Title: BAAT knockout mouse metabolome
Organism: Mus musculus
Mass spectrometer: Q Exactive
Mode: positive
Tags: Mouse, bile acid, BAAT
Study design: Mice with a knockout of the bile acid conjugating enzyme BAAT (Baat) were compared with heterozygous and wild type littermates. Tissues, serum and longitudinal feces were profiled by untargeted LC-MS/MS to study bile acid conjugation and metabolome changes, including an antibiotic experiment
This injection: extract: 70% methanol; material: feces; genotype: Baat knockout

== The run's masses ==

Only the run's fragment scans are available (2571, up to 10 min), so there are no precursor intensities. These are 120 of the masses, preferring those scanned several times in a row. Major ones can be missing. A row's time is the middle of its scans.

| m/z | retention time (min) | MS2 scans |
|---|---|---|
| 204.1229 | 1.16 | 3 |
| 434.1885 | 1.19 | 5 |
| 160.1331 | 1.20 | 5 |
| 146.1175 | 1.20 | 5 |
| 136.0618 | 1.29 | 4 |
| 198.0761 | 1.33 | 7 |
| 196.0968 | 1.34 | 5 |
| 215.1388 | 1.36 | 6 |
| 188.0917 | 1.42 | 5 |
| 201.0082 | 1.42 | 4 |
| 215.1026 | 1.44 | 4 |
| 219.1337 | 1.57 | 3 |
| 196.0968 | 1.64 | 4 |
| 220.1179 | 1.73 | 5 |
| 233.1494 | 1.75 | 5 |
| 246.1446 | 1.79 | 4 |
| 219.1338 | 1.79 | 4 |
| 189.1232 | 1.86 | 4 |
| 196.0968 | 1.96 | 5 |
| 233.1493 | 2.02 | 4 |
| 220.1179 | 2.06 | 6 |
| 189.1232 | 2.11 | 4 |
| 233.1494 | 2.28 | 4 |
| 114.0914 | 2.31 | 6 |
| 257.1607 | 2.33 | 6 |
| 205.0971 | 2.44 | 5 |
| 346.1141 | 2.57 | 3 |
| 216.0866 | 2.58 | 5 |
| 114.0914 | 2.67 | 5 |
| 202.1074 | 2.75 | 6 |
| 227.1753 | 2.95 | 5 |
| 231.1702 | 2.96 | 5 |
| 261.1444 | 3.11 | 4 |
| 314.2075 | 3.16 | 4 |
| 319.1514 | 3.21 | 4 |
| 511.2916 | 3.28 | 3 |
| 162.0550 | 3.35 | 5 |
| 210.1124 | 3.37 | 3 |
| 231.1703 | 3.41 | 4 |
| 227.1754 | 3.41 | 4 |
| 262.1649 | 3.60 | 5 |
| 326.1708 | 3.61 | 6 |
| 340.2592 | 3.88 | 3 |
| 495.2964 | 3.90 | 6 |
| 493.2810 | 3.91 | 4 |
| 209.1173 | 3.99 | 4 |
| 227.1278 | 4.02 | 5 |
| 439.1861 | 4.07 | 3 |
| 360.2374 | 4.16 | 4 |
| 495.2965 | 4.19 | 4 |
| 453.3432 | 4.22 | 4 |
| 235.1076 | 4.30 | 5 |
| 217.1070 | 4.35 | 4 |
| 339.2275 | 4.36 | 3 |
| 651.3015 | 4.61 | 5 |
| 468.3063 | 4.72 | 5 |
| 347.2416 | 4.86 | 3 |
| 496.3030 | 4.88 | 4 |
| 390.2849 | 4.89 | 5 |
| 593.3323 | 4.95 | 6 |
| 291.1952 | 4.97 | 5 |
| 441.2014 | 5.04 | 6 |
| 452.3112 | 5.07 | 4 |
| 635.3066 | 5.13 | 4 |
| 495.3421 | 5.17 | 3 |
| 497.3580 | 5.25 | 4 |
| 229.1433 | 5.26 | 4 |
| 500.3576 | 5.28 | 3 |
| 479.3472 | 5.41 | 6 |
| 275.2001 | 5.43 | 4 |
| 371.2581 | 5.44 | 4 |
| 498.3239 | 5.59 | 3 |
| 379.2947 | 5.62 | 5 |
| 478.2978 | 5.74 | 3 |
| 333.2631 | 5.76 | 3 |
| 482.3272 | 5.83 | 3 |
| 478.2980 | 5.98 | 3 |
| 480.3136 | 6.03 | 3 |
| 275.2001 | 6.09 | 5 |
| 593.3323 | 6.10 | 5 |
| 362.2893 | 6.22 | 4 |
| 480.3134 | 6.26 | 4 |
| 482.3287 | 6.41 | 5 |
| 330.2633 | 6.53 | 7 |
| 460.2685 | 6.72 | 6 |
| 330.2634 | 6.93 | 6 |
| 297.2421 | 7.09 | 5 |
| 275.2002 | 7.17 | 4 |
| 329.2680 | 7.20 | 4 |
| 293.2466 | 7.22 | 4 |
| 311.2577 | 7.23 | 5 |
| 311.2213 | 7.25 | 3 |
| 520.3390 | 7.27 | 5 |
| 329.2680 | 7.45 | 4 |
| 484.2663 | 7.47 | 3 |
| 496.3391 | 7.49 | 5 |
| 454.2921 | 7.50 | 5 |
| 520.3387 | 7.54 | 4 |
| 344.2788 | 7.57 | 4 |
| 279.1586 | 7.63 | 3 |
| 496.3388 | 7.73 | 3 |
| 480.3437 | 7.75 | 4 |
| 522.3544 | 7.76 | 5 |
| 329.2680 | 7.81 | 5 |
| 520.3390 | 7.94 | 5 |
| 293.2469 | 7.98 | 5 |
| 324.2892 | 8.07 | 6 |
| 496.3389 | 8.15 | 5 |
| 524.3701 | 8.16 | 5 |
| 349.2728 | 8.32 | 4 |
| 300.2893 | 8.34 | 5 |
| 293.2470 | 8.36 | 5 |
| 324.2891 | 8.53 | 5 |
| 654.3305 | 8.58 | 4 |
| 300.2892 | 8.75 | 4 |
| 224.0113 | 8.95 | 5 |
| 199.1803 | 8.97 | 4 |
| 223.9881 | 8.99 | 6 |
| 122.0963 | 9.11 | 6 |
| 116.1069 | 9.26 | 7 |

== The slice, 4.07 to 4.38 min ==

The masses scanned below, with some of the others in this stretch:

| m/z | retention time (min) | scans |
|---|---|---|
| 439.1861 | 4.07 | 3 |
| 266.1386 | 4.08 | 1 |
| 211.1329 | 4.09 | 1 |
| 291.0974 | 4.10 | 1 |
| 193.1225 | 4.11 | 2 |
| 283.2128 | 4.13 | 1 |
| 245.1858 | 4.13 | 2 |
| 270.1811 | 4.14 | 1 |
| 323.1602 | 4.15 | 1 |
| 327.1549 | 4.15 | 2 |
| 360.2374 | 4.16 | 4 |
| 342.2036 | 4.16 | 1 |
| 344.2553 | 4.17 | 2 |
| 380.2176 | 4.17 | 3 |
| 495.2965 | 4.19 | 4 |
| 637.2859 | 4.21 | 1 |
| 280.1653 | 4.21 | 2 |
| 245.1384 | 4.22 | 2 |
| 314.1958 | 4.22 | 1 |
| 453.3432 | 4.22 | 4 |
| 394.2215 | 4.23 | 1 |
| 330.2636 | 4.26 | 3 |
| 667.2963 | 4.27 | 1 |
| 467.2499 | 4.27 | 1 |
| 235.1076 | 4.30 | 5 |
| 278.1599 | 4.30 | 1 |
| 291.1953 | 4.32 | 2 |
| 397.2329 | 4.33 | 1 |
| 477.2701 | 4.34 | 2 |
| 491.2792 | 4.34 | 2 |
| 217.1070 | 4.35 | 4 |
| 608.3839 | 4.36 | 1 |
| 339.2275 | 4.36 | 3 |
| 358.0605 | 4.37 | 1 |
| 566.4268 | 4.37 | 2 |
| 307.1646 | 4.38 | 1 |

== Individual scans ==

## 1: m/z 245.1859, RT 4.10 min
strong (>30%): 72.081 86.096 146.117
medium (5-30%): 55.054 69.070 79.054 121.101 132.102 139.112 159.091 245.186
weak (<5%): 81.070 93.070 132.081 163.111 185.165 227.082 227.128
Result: Ion C12H25N2O3+, likely [M+H]+ of C12H24N2O3; structure open. (p = 0.99) Class: Carboxylic acids and derivatives.

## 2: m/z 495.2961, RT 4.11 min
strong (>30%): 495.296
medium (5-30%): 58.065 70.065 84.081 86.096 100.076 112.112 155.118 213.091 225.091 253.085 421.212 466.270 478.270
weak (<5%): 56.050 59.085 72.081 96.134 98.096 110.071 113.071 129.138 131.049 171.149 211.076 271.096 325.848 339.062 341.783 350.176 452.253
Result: Fragments: 112.112 C7H14N+, 84.081 C5H10N+. Ion C28H39N4O4+, likely [M+H]+ of C28H38N4O4; structure open. (p = 0.96). Class: Macrolactams.
Possible structures for C28H38N4O4 [M+H]+ (probability):
O=C1CC2NCCCNCCCCN(CCCN1)C(=O)CCc1ccc(O)c(c1)Oc1ccc2cc1 (in silico) (17%)
O=C1CC2NCCCNCCCCN(CCCN1)C(=O)C(Cc1ccc(O)cc1)c1cc2ccc1O (in silico) (3%)
none of these (80%)

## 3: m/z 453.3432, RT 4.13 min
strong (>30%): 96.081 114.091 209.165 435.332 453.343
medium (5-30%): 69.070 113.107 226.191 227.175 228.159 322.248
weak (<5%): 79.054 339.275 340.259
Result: Composition C24H45N4O4+; not identified further. (p = 0.99) Class: Lactams.

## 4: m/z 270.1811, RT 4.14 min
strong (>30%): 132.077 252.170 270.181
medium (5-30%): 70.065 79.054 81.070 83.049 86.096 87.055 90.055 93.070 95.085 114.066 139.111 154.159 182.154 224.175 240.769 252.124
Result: Best ion formula, uncertain: C13H24N3O3+. (p = 0.68) Class: Carboxylic acids and derivatives.

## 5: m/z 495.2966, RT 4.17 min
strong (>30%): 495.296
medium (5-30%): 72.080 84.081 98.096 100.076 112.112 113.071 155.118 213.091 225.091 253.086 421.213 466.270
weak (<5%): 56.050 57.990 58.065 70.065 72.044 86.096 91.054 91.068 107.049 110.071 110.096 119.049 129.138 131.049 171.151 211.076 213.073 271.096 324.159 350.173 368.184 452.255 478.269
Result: Ion C28H39N4O4+, likely [M+H]+ of C28H38N4O4; structure open. (p = 0.97). Class: Macrolactams.
Possible structures for C28H38N4O4 [M+H]+ (probability):
O=C1CC2NCCCNCCCCN(CCCN1)C(=O)CCc1ccc(O)c(c1)Oc1ccc2cc1 (in silico) (17%)
O=C1CC2NCCCNCCCCN(CCCN1)C(=O)C(Cc1ccc(O)cc1)c1cc2ccc1O (in silico) (3%)
none of these (80%)

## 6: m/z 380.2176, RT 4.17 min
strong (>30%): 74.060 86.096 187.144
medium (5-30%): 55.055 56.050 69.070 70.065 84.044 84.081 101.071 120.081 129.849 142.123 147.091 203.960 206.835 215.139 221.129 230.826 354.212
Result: Ion C19H30N3O5+, likely [M+H]+ of C19H29N3O5; structure open. (p = 0.96). Class: Polypeptides.
Possible structures for C19H29N3O5 [M+H]+ (probability):
Thr-Ile-Phe, CCC(C)C(NC(=O)C(N)C(C)O)C(=O)NC(Cc1ccccc1)C(=O)O (44%)
Thr-Leu-Phe, CC(C)CC(NC(=O)C(N)C(C)O)C(=O)NC(Cc1ccccc1)C(=O)O (7%)
none of these (49%)

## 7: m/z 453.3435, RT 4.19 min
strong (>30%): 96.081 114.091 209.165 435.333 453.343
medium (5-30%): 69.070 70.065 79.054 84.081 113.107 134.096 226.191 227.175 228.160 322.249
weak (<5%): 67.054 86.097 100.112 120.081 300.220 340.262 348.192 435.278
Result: Composition C24H45N4O4+; not identified further. (p = 0.99) Class: Lactams.

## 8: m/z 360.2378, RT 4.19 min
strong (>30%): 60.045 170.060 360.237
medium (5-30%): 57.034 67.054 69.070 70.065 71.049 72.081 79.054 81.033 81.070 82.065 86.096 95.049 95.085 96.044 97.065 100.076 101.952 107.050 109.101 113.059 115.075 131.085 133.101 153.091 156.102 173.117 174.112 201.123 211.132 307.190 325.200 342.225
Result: Precursor loses H2O + NH3 to 325.200. Assigned ions: 170.060 C11H8NO+, 60.045 C2H6NO+. Best ion formula, uncertain: C18H34NO6+. (p = 0.76)

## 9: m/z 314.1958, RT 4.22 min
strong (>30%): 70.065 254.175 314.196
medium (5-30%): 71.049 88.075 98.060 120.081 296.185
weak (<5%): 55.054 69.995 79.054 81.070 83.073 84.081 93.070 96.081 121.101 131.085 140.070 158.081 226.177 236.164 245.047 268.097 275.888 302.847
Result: Assigned product ions: 296.185 C16H26NO4+, 254.175 C14H24NO3+, 70.065 C4H8N+. Composition C16H28NO5+; not identified further. (p = 0.95)

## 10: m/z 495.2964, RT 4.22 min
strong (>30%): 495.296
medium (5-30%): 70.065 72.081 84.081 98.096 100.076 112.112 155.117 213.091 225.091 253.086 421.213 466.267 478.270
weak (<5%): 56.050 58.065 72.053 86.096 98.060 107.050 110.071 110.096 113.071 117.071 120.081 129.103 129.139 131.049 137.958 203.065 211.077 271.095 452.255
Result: Ion C28H39N4O4+, likely [M+H]+ of C28H38N4O4; structure open. (p = 0.96). Class: Macrolactams.
Possible structures for C28H38N4O4 [M+H]+ (probability):
O=C1CC2NCCCNCCCCN(CCCN1)C(=O)CCc1ccc(O)c(c1)Oc1ccc2cc1 (in silico) (17%)
O=C1CC2NCCCNCCCCN(CCCN1)C(=O)C(Cc1ccc(O)cc1)c1cc2ccc1O (in silico) (3%)
none of these (80%)

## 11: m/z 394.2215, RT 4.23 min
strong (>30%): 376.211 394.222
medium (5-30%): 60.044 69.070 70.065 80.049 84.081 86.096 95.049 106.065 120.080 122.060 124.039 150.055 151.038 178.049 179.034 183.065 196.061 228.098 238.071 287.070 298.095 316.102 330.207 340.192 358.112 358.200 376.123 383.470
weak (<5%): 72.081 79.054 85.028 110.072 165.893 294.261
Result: Best ion formula, uncertain: C21H32NO6+. (p = 0.83)

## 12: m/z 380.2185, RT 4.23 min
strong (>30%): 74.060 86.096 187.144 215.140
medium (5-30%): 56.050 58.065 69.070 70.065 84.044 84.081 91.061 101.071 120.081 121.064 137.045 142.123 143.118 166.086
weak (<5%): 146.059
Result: Ion C19H30N3O5+, likely [M+H]+ of C19H29N3O5; structure open. (p = 0.98). Class: Polypeptides.
Possible structures for C19H29N3O5 [M+H]+ (probability):
Thr-Ile-Phe, CCC(C)C(NC(=O)C(N)C(C)O)C(=O)NC(Cc1ccccc1)C(=O)O (44%)
Thr-Leu-Phe, CC(C)CC(NC(=O)C(N)C(C)O)C(=O)NC(Cc1ccccc1)C(=O)O (7%)
none of these (49%)

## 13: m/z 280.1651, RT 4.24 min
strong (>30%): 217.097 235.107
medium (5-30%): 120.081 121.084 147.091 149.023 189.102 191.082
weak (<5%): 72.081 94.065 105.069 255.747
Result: Best ion formula, uncertain: C14H22N3O3+. (p = 0.86)

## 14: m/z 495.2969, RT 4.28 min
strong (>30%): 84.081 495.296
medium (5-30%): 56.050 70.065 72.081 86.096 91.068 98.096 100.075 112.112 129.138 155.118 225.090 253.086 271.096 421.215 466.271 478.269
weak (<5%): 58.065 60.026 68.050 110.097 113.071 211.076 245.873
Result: Ion C28H39N4O4+, likely [M+H]+ of C28H38N4O4; structure open. (p = 0.95). Class: Macrolactams.
Possible structures for C28H38N4O4 [M+H]+ (probability):
O=C1CC2NCCCNCCCCN(CCCN1)C(=O)CCc1ccc(O)c(c1)Oc1ccc2cc1 (in silico) (17%)
O=C1CC2NCCCNCCCCN(CCCN1)C(=O)C(Cc1ccc(O)cc1)c1cc2ccc1O (in silico) (3%)
none of these (80%)

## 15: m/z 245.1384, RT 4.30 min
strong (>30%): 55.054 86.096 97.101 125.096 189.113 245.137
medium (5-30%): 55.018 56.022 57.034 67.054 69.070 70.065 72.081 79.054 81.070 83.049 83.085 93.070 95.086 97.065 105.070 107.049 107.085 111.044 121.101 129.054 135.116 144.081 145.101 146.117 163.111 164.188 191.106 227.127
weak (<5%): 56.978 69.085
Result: Precursor loses H2O to 227.127, 3 H2O to 191.106, C6H10O5 to 83.085. Fragments with one fitting formula: 125.096 C8H13O+, 97.101 C7H13+, 86.096 C5H12N+, 72.081 C4H10N+, 55.054 C4H7+. Commonly read as 86.096 (leucine or isoleucine immonium), though other structures fit.

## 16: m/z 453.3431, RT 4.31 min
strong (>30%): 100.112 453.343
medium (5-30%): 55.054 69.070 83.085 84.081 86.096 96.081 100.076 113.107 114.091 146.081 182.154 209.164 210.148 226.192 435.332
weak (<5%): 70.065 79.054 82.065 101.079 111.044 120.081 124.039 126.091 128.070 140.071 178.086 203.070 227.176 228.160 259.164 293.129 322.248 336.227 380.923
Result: Composition C24H45N4O4+; not identified further. (p = 0.99) Class: Lactams.

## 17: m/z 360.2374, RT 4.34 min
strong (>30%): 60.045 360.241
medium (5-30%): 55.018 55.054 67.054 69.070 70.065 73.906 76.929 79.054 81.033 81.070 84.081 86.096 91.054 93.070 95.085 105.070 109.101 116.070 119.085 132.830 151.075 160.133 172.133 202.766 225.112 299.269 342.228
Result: Ion C18H34NO6+, likely [M+H]+ of C18H33NO6; structure open. (p = 0.87)

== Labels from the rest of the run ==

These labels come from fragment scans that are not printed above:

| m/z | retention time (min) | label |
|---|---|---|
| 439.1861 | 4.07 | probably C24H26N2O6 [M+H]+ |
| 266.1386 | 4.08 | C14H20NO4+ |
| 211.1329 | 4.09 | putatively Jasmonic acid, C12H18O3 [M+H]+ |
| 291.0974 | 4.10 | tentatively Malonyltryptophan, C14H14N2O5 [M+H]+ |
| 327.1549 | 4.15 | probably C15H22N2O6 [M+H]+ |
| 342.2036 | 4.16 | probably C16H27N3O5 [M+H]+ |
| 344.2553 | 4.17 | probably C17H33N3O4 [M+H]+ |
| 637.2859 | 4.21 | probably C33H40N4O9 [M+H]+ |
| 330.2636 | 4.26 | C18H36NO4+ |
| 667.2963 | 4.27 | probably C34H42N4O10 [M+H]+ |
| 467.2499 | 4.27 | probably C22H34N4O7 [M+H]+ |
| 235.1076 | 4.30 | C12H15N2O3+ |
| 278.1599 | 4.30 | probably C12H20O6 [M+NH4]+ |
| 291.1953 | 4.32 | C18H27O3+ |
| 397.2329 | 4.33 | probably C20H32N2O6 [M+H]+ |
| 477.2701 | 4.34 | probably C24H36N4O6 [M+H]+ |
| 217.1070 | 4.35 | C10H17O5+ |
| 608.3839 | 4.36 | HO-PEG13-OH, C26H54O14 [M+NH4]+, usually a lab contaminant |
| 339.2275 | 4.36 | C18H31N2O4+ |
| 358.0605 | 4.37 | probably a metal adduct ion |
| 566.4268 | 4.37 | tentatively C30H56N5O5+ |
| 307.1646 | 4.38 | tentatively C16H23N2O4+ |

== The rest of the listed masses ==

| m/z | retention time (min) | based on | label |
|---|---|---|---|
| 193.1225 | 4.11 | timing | probably [M+H-H2O]+ of the molecule that gives 211.1329 (putatively Jasmonic acid) |
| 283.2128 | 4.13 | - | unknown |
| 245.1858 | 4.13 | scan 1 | probably C12H24N2O3 [M+H]+ |
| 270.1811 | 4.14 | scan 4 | tentatively C13H24N3O3+ |
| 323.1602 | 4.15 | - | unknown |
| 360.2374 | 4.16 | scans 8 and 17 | probably C18H33NO6 [M+H]+ |
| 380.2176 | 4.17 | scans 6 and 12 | probably C19H29N3O5 [M+H]+ |
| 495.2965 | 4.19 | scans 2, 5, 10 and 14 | probably C28H38N4O4 [M+H]+ |
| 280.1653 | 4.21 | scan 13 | tentatively C14H22N3O3+ |
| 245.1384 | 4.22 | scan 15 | unknown |
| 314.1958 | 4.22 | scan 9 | C16H28NO5+ |
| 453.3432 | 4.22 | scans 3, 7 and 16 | C24H45N4O4+ |
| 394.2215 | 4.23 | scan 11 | tentatively C21H32NO6+ |
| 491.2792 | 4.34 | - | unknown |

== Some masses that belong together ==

- At 4.09 min, 2 masses probably come from one molecule, putatively Jasmonic acid (C12H18O3): 211.1329 [M+H]+ and 193.1225 [M+H-H2O]+.